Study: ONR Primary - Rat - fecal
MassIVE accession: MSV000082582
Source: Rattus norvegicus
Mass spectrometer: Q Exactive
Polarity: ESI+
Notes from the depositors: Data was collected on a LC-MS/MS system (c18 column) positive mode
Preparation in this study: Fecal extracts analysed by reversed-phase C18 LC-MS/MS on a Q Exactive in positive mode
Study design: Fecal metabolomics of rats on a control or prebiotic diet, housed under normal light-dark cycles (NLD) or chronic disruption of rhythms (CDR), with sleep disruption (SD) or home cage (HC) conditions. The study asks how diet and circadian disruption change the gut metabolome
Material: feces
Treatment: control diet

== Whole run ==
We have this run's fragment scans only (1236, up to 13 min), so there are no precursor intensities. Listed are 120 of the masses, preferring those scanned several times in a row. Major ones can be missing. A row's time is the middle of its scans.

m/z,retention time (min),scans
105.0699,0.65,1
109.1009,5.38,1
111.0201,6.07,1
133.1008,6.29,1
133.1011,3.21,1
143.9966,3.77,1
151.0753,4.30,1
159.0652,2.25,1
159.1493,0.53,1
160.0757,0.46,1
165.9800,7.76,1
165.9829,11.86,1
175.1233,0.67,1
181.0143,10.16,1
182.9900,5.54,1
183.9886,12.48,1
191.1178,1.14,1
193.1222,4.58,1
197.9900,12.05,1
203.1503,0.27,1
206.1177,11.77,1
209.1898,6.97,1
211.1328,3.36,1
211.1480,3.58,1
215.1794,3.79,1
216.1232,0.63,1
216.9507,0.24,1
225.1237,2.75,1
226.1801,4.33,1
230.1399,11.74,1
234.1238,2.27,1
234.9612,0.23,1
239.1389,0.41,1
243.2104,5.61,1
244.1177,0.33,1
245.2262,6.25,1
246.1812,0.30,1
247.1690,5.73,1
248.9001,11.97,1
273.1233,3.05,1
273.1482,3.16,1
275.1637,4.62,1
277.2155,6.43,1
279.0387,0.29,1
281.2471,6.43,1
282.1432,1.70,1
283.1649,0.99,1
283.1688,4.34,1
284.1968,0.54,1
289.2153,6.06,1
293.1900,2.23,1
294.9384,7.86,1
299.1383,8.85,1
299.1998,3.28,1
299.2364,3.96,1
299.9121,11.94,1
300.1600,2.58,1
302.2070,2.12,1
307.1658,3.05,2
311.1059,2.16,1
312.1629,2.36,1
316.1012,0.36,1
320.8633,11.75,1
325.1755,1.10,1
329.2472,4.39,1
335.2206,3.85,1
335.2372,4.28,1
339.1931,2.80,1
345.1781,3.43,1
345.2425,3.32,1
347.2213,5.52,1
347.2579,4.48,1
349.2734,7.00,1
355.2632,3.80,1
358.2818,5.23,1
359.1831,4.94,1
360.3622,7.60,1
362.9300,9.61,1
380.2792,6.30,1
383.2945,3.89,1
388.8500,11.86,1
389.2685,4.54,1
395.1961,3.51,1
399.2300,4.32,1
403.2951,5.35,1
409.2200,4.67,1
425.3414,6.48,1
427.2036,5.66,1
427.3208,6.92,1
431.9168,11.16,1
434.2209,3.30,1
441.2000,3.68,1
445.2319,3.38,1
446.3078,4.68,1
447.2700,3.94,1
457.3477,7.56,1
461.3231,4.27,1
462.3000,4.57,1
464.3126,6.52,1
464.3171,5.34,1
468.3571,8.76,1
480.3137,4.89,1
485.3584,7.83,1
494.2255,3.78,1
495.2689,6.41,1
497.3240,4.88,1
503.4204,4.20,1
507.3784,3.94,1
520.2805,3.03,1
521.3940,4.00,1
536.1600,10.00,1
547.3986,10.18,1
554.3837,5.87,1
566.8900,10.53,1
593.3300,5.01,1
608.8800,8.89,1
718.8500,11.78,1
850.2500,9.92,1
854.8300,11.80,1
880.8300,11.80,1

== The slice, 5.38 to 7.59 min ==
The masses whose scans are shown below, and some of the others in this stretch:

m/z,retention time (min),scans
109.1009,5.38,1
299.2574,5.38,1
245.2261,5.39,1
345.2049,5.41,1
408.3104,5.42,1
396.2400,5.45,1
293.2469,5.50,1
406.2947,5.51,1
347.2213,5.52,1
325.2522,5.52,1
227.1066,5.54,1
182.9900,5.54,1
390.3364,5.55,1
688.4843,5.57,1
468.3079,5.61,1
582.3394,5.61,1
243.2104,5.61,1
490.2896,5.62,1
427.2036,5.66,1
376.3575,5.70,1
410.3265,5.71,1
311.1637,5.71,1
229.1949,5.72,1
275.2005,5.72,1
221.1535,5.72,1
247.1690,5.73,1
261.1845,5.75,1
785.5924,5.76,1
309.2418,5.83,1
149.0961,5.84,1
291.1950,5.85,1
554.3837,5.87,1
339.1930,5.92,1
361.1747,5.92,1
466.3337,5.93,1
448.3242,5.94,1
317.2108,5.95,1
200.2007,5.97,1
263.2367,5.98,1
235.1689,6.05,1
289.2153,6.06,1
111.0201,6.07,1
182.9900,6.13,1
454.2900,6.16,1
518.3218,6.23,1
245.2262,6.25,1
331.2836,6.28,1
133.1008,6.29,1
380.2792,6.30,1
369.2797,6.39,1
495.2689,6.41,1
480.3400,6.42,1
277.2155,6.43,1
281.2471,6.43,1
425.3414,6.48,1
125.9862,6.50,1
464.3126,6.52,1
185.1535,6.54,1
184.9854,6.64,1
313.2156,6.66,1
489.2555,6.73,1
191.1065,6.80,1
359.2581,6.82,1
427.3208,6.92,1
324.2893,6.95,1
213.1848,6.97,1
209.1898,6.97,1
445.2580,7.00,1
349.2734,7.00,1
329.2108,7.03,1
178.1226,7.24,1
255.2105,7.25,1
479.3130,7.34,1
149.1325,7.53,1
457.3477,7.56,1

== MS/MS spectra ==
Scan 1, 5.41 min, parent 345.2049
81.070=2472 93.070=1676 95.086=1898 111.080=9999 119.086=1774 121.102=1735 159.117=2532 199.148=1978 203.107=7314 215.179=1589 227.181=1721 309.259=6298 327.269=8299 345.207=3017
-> Best ion formula, uncertain: C21H29O4+.
Assigned peaks: 345.207 C21H29O4+ (precursor) | 227.181 C17H23+ | 215.179 C16H23+ | 203.107 C13H15O2+ | 199.148 C15H19+ | 159.117 C12H15+ | 121.102 C9H13+ | 119.086 C9H11+ | 111.080 C7H11O+ | 95.086 C7H11+ | 93.070 C7H9+ | 81.070 C6H9+

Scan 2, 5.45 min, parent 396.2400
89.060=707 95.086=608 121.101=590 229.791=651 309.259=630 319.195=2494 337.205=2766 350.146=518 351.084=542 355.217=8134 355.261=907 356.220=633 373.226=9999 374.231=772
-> Small ions: 121.101 C9H13+, 95.086 C7H11+, 89.060 C4H9O2+.

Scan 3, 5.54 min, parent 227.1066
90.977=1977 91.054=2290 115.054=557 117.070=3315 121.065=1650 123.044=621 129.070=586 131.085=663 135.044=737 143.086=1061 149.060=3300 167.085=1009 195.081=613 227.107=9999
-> Composition C15H15O2+; not identified further.
Assigned peaks: 227.107 C15H15O2+ (precursor) | 195.081 C14H11O+ (CH4O lost) | 167.085 C13H11+ (C2H4O2 lost) | 149.060 C9H9O2+ (C6H6 lost) | 143.086 C11H11+ (C4H4O2 lost) | 135.044 C8H7O2+ (C7H8 lost) | 131.085 C10H11+ (C5H4O2 lost) | 129.070 C10H9+ (C5H6O2 lost) | 123.044 C7H7O2+ | 121.065 C8H9O+ | 117.070 C9H9+ | 115.054 C9H7+ | 91.054 C7H7+

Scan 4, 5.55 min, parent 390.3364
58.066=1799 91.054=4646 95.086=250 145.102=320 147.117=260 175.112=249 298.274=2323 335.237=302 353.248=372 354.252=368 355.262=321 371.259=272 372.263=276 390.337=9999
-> Ion C25H44NO2+, likely [M]+ of C25H44NO2; structure open.
Assigned peaks: 390.337 C25H44NO2+ (precursor) | 298.274 C18H36NO2+ (C7H8 lost) | 175.112 C12H15O+ | 147.117 C11H15+ | 145.102 C11H13+ | 95.086 C7H11+ | 91.054 C7H7+ | 58.066 C3H8N+
Ranked candidates for C25H44NO2 [M]+: 20% C[N+](C)(CCCCCCCCCCCCCCCC(=O)O)Cc1ccccc1 (in silico) | 3% COC(=O)CCCCCCCCCCCCCC[N+](C)(C)Cc1ccccc1 (in silico) | 77% something else

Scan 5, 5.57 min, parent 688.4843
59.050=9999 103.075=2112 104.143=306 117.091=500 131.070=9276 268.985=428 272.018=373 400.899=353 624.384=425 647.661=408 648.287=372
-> Ion C33H70NO13+, likely [M+NH4]+ of C33H66O13; structure open.
Assigned peaks: 131.070 C6H11O3+ | 117.091 C6H13O2+ | 103.075 C5H11O2+ | 59.050 C3H7O+
Ranked candidates for C33H66O13 [M+NH4]+: 10% CC(O)COC(C)COC(C)COC(C)COC(C)COC(C)COC(C)COC(C)COC(C)COC(C)COC(C)C(=O)O (in silico) | 8% CC(O)COC(C)COC(C)COC(C)COC(C)COC(C)COC(C)COC(C)COC(C)COC(C)COCCC(=O)O | 82% something else

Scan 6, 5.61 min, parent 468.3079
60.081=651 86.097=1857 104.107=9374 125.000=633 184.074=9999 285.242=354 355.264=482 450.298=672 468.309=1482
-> LPC 14:0, C22H46NO7P, [M+H]+; lysophosphatidylcholine by its class-specific fragments.
Assigned peaks: 468.309 C22H47NO7P+ (precursor) | 450.298 C22H45NO6P+ (H2O lost) | 184.074 C5H15NO4P+ | 125.000 C2H6O4P+ | 104.107 C5H14NO+ | 86.097 C5H12N+ | 60.081 C3H10N+

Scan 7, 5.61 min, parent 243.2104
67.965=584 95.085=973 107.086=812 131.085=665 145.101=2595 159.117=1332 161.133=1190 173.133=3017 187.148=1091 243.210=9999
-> Composition C18H27+; not identified further.
Assigned peaks: 243.210 C18H27+ (precursor) | 187.148 C14H19+ (C4H8 lost) | 173.133 C13H17+ (C5H10 lost) | 161.133 C12H17+ (C6H10 lost) | 159.117 C12H15+ (C6H12 lost) | 145.101 C11H13+ (C7H14 lost) | 131.085 C10H11+ | 107.086 C8H11+ | 95.085 C7H11+
Ranked candidates for C18H26 [M+H]+: 10% octadeca-8,10-dien-6,12-diyne, CCCCCC#CC=CC=CC#CCCCCC | 90% something else

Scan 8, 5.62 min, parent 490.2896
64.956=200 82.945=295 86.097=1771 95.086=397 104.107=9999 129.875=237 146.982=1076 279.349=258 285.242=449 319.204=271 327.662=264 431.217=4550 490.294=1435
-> Appears at about the same time as scan 6, and together they fit one molecule, C22H46NO7P, as [M+H]+ there and [M+Na]+ here. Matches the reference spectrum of LPC 14:0: C22H46NO7P, ion [M+Na]+.
Assigned peaks: 490.294 C22H46NNaO7P+ (precursor) | 431.217 C19H37NaO7P+ (C3H9N lost) | 285.242 C17H33O3+ | 146.982 C2H5NaO4P+ | 104.107 C5H14NO+ | 86.097 C5H12N+

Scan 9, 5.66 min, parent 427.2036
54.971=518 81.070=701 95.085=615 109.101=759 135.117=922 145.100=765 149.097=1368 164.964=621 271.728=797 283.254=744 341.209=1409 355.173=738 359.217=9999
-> Small ions: 149.097 C10H13O+, 135.117 C10H15+, 109.101 C8H13+, 95.085 C7H11+, 81.070 C6H9+. Formula candidates: C18H32N2NaO8+, score 0.08.

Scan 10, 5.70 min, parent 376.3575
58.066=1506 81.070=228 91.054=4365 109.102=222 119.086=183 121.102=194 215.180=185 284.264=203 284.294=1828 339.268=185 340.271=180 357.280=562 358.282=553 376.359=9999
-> Composition C25H46NO+; not identified further.
Assigned peaks: 376.359 C25H46NO+ (precursor) | 284.294 C18H38NO+ (C7H8 lost) | 121.102 C9H13+ | 119.086 C9H11+ | 109.102 C8H13+ | 91.054 C7H7+ | 81.070 C6H9+ | 58.066 C3H8N+

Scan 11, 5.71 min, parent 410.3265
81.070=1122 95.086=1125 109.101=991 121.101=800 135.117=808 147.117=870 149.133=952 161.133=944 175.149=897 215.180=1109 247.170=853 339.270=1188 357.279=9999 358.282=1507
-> C24H40O4, seen as [M+NH4]+. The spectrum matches Deoxycholic acid, C(=O)(O)CCC(C)C1CCC2C3CCC4CC(O)CCC4(C)C3CC(O)C12C (MSI level 2). Ambiguous: ChenoDeoxyCholic acid (CC(CCC(=O)O)C1CCC2C3C(O)CC4CC(O)CCC4(C)C3CCC12C) fits too.
Assigned peaks: 357.279 C24H37O2+ (2 H2O + NH3 lost) | 215.180 C16H23+ | 175.149 C13H19+ | 161.133 C12H17+ | 149.133 C11H17+ | 147.117 C11H15+ | 135.117 C10H15+ | 121.101 C9H13+ | 109.101 C8H13+ | 95.086 C7H11+ | 81.070 C6H9+

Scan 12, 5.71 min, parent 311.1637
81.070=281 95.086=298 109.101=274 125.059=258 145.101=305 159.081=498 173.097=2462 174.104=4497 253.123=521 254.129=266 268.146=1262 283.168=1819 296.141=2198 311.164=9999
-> Best ion formula, uncertain: C20H23O3+.
Assigned peaks: 311.164 C20H23O3+ (precursor) | 296.141 C19H20O3+• | 283.168 C19H23O2+ (CO lost) | 268.146 C18H20O2+• | 253.123 C17H17O2+ (C3H6O lost) | 174.104 C12H14O+• | 173.097 C12H13O+ | 159.081 C11H11O+ | 145.101 C11H13+ | 125.059 C7H9O2+ | 109.101 C8H13+ | 95.086 C7H11+ | 81.070 C6H9+

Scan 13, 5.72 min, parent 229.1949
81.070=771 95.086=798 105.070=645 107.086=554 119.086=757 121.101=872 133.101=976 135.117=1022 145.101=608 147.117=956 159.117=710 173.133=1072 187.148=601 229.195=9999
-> Composition C17H25+; not identified further.
Assigned peaks: 229.195 C17H25+ (precursor) | 187.148 C14H19+ (C3H6 lost) | 173.133 C13H17+ (C4H8 lost) | 159.117 C12H15+ (C5H10 lost) | 147.117 C11H15+ (C6H10 lost) | 145.101 C11H13+ (C6H12 lost) | 135.117 C10H15+ (C7H10 lost) | 133.101 C10H13+ (C7H12 lost) | 121.101 C9H13+ | 119.086 C9H11+ | 107.086 C8H11+ | 105.070 C8H9+ | 95.086 C7H11+ | 81.070 C6H9+

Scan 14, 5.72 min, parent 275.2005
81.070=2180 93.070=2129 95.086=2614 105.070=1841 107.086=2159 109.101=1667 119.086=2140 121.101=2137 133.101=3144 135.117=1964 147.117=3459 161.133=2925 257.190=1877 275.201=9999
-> Composition C18H27O2+; not identified further.
Assigned peaks: 275.201 C18H27O2+ (precursor) | 257.190 C18H25O+ (H2O lost) | 161.133 C12H17+ | 147.117 C11H15+ | 135.117 C10H15+ | 133.101 C10H13+ | 121.101 C9H13+ | 119.086 C9H11+ | 109.101 C8H13+ | 107.086 C8H11+ | 105.070 C8H9+ | 95.086 C7H11+ | 93.070 C7H9+ | 81.070 C6H9+

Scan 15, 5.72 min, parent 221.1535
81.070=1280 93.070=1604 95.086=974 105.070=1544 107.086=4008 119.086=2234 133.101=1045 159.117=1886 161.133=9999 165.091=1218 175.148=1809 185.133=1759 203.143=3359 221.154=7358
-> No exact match. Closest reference: Walleminone, C=C1CC(O)C(O)C(C)C(=O)CC2C1CC2(C)C ([M+H-H2O]+ 235.1693), shifted by -14.0157 (-CH2). Ion formula C14H21O2+. Treat the relationship as a lead only.
Assigned peaks: 221.154 C14H21O2+ (precursor) | 203.143 C14H19O+ (H2O lost) | 185.133 C14H17+ (2 H2O lost) | 175.148 C13H19+ (CH2O2 lost) | 165.091 C10H13O2+ (C4H8 lost) | 161.133 C12H17+ (C2H4O2 lost) | 159.117 C12H15+ (C2H6O2 lost) | 133.101 C10H13+ (C4H8O2 lost) | 119.086 C9H11+ | 107.086 C8H11+ | 105.070 C8H9+ | 95.086 C7H11+ | 93.070 C7H9+ | 81.070 C6H9+

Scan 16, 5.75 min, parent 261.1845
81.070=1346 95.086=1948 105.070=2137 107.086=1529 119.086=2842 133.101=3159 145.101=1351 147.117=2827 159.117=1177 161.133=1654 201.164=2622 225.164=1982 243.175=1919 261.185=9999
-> Composition C17H25O2+; not identified further.
Assigned peaks: 261.185 C17H25O2+ (precursor) | 243.175 C17H23O+ (H2O lost) | 225.164 C17H21+ (2 H2O lost) | 201.164 C15H21+ (C2H4O2 lost) | 161.133 C12H17+ | 159.117 C12H15+ | 147.117 C11H15+ | 145.101 C11H13+ | 133.101 C10H13+ | 119.086 C9H11+ | 107.086 C8H11+ | 105.070 C8H9+ | 95.086 C7H11+ | 81.070 C6H9+

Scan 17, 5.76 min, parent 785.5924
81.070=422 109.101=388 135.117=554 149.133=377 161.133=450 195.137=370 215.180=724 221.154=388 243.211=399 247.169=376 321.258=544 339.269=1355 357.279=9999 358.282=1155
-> Appears at about the same time as scan 11, and the two masses fit one molecule, C24H40O4, as [M+NH4]+ there and [2M+H]+ here. So this ion is probably C48H81O8+.
Assigned peaks: 357.279 C24H37O2+ | 339.269 C24H35O+ | 321.258 C24H33+ | 215.180 C16H23+ | 161.133 C12H17+ | 135.117 C10H15+ | 81.070 C6H9+

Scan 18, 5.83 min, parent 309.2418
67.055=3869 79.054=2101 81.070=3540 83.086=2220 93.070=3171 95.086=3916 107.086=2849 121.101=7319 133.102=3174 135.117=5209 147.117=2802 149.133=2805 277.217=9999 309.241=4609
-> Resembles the [M+H-H2O]+ spectrum of FA 18:1;O methyl ester (m/z 295.2632); the precursor differs by +O -H2. That gives C19H33O3+. The link is tentative.
Assigned peaks: 309.241 C19H33O3+ (precursor) | 277.217 C18H29O2+ (CH4O lost) | 149.133 C11H17+ | 147.117 C11H15+ | 135.117 C10H15+ | 133.102 C10H13+ | 121.101 C9H13+ | 107.086 C8H11+ | 95.086 C7H11+ | 93.070 C7H9+ | 83.086 C6H11+ | 81.070 C6H9+ | 79.054 C6H7+ | 67.055 C5H7+

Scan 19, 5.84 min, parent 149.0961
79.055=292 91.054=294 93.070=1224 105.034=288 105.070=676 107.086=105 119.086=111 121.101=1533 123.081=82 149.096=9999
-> Composition C10H13O+; not identified further.
Assigned peaks: 149.096 C10H13O+ (precursor) | 123.081 C8H11O+ (C2H2 lost) | 121.101 C9H13+ (CO lost) | 119.086 C9H11+ (CH2O lost) | 107.086 C8H11+ (C2H2O lost) | 105.070 C8H9+ (C2H4O lost) | 105.034 C7H5O+ (C3H8 lost) | 93.070 C7H9+ (C3H4O lost) | 91.054 C7H7+ (C3H6O lost) | 79.055 C6H7+ (C4H6O lost)

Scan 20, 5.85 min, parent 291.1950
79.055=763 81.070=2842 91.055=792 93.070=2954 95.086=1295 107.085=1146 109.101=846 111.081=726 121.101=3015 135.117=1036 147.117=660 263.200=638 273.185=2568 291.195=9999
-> Composition C18H27O3+; not identified further.
Assigned peaks: 291.195 C18H27O3+ (precursor) | 273.185 C18H25O2+ (H2O lost) | 263.200 C17H27O2+ (CO lost) | 147.117 C11H15+ | 135.117 C10H15+ | 121.101 C9H13+ | 111.081 C7H11O+ | 109.101 C8H13+ | 107.085 C8H11+ | 95.086 C7H11+ | 93.070 C7H9+ | 91.055 C7H7+ | 81.070 C6H9+ | 79.055 C6H7+

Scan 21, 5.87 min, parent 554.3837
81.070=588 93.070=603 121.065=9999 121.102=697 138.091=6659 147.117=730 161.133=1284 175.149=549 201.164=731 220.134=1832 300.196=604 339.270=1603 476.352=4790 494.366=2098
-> Ion C34H52NO5+, likely [M+H]+ of C34H51NO5; structure open. Class: Steroids and steroid derivatives.
Assigned peaks: 494.366 C32H48NO3+ (C2H4O2 lost) | 476.352 C32H46NO2+ (C2H6O3 lost) | 339.270 C24H35O+ | 300.196 C19H26NO2+ | 220.134 C13H18NO2+ | 201.164 C15H21+ | 175.149 C13H19+ | 161.133 C12H17+ | 147.117 C11H15+ | 138.091 C8H12NO+ | 121.102 C9H13+ | 121.065 C8H9O+ | 93.070 C7H9+ | 81.070 C6H9+

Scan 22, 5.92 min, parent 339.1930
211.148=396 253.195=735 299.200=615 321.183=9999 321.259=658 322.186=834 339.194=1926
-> Ion C20H28NaO3+, likely [M+Na]+ of C20H28O3; structure open.
Assigned peaks: 339.194 C20H28NaO3+ (precursor) | 321.183 C20H26NaO2+ (H2O lost) | 253.195 C19H25+ (CH3NaO3 lost)
Ranked candidates for C20H28O3 [M+Na]+: 47% CC(C)(O)c1ccc2c(c1)CCC1C(C)(C(=O)O)CCCC21C | 10% CC(C)c1ccc2c(c1)C(O)CC1C(C)(C(=O)O)CCCC21C | 43% something else

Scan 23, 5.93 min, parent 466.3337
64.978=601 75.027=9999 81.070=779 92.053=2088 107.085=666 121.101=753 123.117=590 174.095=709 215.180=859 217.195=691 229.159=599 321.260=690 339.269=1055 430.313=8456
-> Tentatively CSCCNC(=O)CCC(C)C1CCC2C3CCC4CC(O)CCC4(C)C3CC(O)C12C or a related isomer (C27H47NO3S, [M+H]+).
Assigned peaks: 430.313 C27H44NOS+ (2 H2O lost) | 339.269 C24H35O+ | 229.159 C16H21O+ | 217.195 C16H25+ | 215.180 C16H23+ | 174.095 C8H16NOS+ | 123.117 C9H15+ | 121.101 C9H13+ | 107.085 C8H11+ | 92.053 C3H10NS+ | 81.070 C6H9+ | 75.027 C3H7S+
Ranked candidates for C27H47NO3S [M+H]+: 29% CSCCNC(=O)CCC(C)C1CCC2C3CCC4CC(O)CCC4(C)C3CC(O)C12C | 19% CSCCNC(=O)CCC(C)C1CCC2C3C(O)CC4CC(O)CCC4(C)C3CCC12C | 52% something else

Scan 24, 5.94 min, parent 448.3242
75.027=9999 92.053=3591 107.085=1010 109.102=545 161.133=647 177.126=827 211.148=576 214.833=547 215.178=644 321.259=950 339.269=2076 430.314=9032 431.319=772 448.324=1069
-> Elutes with scan 23, and the two masses fit one molecule, C27H47NO3S, as [M+H]+ there and [M+H-H2O]+ here. So this ion is probably C27H46NO2S+.
Assigned peaks: 448.324 C27H46NO2S+ (precursor) | 430.314 C27H44NOS+ (H2O lost) | 339.269 C24H35O+ | 321.259 C24H33+ | 211.148 C16H19+ | 161.133 C12H17+ | 109.102 C8H13+ | 107.085 C8H11+ | 92.053 C3H10NS+ | 75.027 C3H7S+
Ranked candidates for C27H47NO3S [M+H-H2O]+: 41% CSCCNC(=O)CCC(C)C1CCC2C3C(O)CC4CC(O)CCC4(C)C3CCC12C | 5% CSCCNC(=O)CCC(C)C1CCC2C3CCC4CC(O)CCC4(C)C3CC(O)C12C | 54% something else

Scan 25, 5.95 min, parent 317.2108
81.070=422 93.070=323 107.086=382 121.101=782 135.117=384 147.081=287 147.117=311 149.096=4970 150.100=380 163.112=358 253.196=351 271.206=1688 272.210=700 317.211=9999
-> Appears at about the same time as scan 22, and together they fit one molecule, C20H28O3, as [M+Na]+ there and [M+H]+ here. That would make the ion C20H29O3+.
Assigned peaks: 317.211 C20H29O3+ (precursor) | 271.206 C19H27O+ (CH2O2 lost) | 253.196 C19H25+ (CH2O2 + H2O lost) | 163.112 C11H15O+ | 149.096 C10H13O+ | 147.117 C11H15+ | 147.081 C10H11O+ | 135.117 C10H15+ | 121.101 C9H13+ | 107.086 C8H11+ | 93.070 C7H9+ | 81.070 C6H9+

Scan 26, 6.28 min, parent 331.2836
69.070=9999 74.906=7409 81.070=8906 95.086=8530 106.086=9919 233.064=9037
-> Best ion formula, uncertain: C19H39O4+.
Assigned peaks: 95.086 C7H11+ | 81.070 C6H9+ | 69.070 C5H9+

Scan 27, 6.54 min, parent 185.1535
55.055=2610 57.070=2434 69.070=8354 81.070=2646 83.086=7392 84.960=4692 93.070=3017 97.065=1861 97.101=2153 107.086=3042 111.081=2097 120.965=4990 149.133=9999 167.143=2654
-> Tentatively delta-Undecalactone, CCCCCCC1CCCC(=O)O1 or a related isomer (C11H20O2, [M+H]+).
Assigned peaks: 167.143 C11H19O+ (H2O lost) | 149.133 C11H17+ (2 H2O lost) | 111.081 C7H11O+ (C4H10O lost) | 107.086 C8H11+ | 97.101 C7H13+ (C4H8O2 lost) | 97.065 C6H9O+ (C5H12O lost) | 93.070 C7H9+ | 83.086 C6H11+ | 81.070 C6H9+ | 69.070 C5H9+ | 57.070 C4H9+ | 55.055 C4H7+
Ranked candidates: 6% delta-Undecalactone, CCCCCCC1CCCC(=O)O1 as [M+H]+ | 6% 11-hydroxyundecanoic acid, O=C(O)CCCCCCCCCCO as [M+H-H2O]+ | 88% something else

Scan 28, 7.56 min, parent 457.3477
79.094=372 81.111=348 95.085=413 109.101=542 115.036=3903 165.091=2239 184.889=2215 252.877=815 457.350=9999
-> Small ions: 109.101 C8H13+, 95.085 C7H11+.

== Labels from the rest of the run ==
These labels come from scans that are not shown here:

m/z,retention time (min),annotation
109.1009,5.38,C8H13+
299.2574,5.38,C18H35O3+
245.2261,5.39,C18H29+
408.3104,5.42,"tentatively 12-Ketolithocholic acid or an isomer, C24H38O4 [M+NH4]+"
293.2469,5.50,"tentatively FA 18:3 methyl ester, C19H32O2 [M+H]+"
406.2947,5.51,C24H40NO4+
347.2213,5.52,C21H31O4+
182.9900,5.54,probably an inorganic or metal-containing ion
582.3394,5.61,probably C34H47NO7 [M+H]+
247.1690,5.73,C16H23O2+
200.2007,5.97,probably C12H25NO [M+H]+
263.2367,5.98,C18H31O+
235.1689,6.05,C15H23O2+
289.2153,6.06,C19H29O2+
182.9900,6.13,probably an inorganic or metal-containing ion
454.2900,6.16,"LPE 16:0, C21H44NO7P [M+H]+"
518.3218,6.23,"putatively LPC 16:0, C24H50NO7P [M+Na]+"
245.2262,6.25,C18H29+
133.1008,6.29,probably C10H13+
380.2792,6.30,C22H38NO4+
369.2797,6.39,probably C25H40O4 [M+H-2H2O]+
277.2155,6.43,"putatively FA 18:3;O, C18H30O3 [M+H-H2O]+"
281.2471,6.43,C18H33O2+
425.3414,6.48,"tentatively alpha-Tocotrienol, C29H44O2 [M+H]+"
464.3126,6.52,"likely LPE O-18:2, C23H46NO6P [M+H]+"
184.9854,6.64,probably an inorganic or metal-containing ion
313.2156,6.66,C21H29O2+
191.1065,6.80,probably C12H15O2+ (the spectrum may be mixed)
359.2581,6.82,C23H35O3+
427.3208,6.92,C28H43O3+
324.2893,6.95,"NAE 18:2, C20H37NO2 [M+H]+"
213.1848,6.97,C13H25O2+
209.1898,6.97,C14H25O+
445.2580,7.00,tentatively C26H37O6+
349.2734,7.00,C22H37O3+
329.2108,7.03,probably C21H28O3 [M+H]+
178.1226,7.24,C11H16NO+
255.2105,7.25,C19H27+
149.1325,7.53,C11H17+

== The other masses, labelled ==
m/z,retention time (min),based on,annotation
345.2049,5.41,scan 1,tentatively C21H29O4+
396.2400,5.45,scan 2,unknown
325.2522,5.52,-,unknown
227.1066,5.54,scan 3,C15H15O2+
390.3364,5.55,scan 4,probably C25H44NO2 [M]+
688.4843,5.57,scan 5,probably C33H66O13 [M+NH4]+
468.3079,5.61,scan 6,"LPC 14:0, C22H46NO7P [M+H]+"
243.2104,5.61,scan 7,C18H27+
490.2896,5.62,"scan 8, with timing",probably [M+Na]+ of the molecule that gives 468.3079 (LPC 14:0)
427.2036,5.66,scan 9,unknown
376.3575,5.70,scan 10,C25H46NO+
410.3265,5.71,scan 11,"putatively Deoxycholic acid or an isomer, C24H40O4 [M+NH4]+"
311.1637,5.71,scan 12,tentatively C20H23O3+
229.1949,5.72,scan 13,C17H25+
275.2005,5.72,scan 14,C18H27O2+
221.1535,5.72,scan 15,C14H21O2+
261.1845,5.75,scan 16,C17H25O2+
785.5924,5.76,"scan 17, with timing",probably [2M+H]+ of the molecule that gives 410.3265 (putatively Deoxycholic acid or an isomer)
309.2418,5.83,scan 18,C19H33O3+
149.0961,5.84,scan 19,C10H13O+
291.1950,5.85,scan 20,C18H27O3+
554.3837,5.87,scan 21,probably C34H51NO5 [M+H]+
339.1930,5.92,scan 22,probably C20H28O3 [M+Na]+
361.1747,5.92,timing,probably [M+2Na-H]+ of the molecule that gives 339.1930 (C20H28O3)
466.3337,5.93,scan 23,"tentatively CSCCNC(=O)CCC(C)C1CCC2C3CCC4CC(O)CCC4(C)C3CC(O)C12C or an isomer, C27H47NO3S [M+H]+"
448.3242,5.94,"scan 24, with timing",probably [M+H-H2O]+ of the molecule that gives 466.3337 (C27H47NO3S)
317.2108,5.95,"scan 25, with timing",probably [M+H]+ of the molecule that gives 339.1930 (C20H28O3)
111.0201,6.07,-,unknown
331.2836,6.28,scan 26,tentatively C19H39O4+
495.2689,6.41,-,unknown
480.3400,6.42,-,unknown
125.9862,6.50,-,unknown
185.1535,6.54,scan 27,"tentatively delta-Undecalactone or an isomer, C11H20O2 [M+H]+"
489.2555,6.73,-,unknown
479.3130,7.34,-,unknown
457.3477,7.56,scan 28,unknown

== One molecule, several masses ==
- At 5.61 min, 2 masses probably come from one molecule, LPC 14:0 (C22H46NO7P): 468.3079 [M+H]+ and 490.2896 [M+Na]+.
- At 5.71 min, 2 masses probably come from one molecule, putatively Deoxycholic acid or an isomer (C24H40O4): 410.3265 [M+NH4]+ and 785.5924 [2M+H]+.
- At 5.92 min, 3 masses probably come from one molecule, C20H28O3: 339.1930 [M+Na]+, 317.2108 [M+H]+ and 361.1747 [M+2Na-H]+.
- At 5.93 min, 2 masses probably come from one molecule, tentatively CSCCNC(=O)CCC(C)C1CCC2C3CCC4CC(O)CCC4(C)C3CC(O)C12C or an isomer (C27H47NO3S): 466.3337 [M+H]+ and 448.3242 [M+H-H2O]+.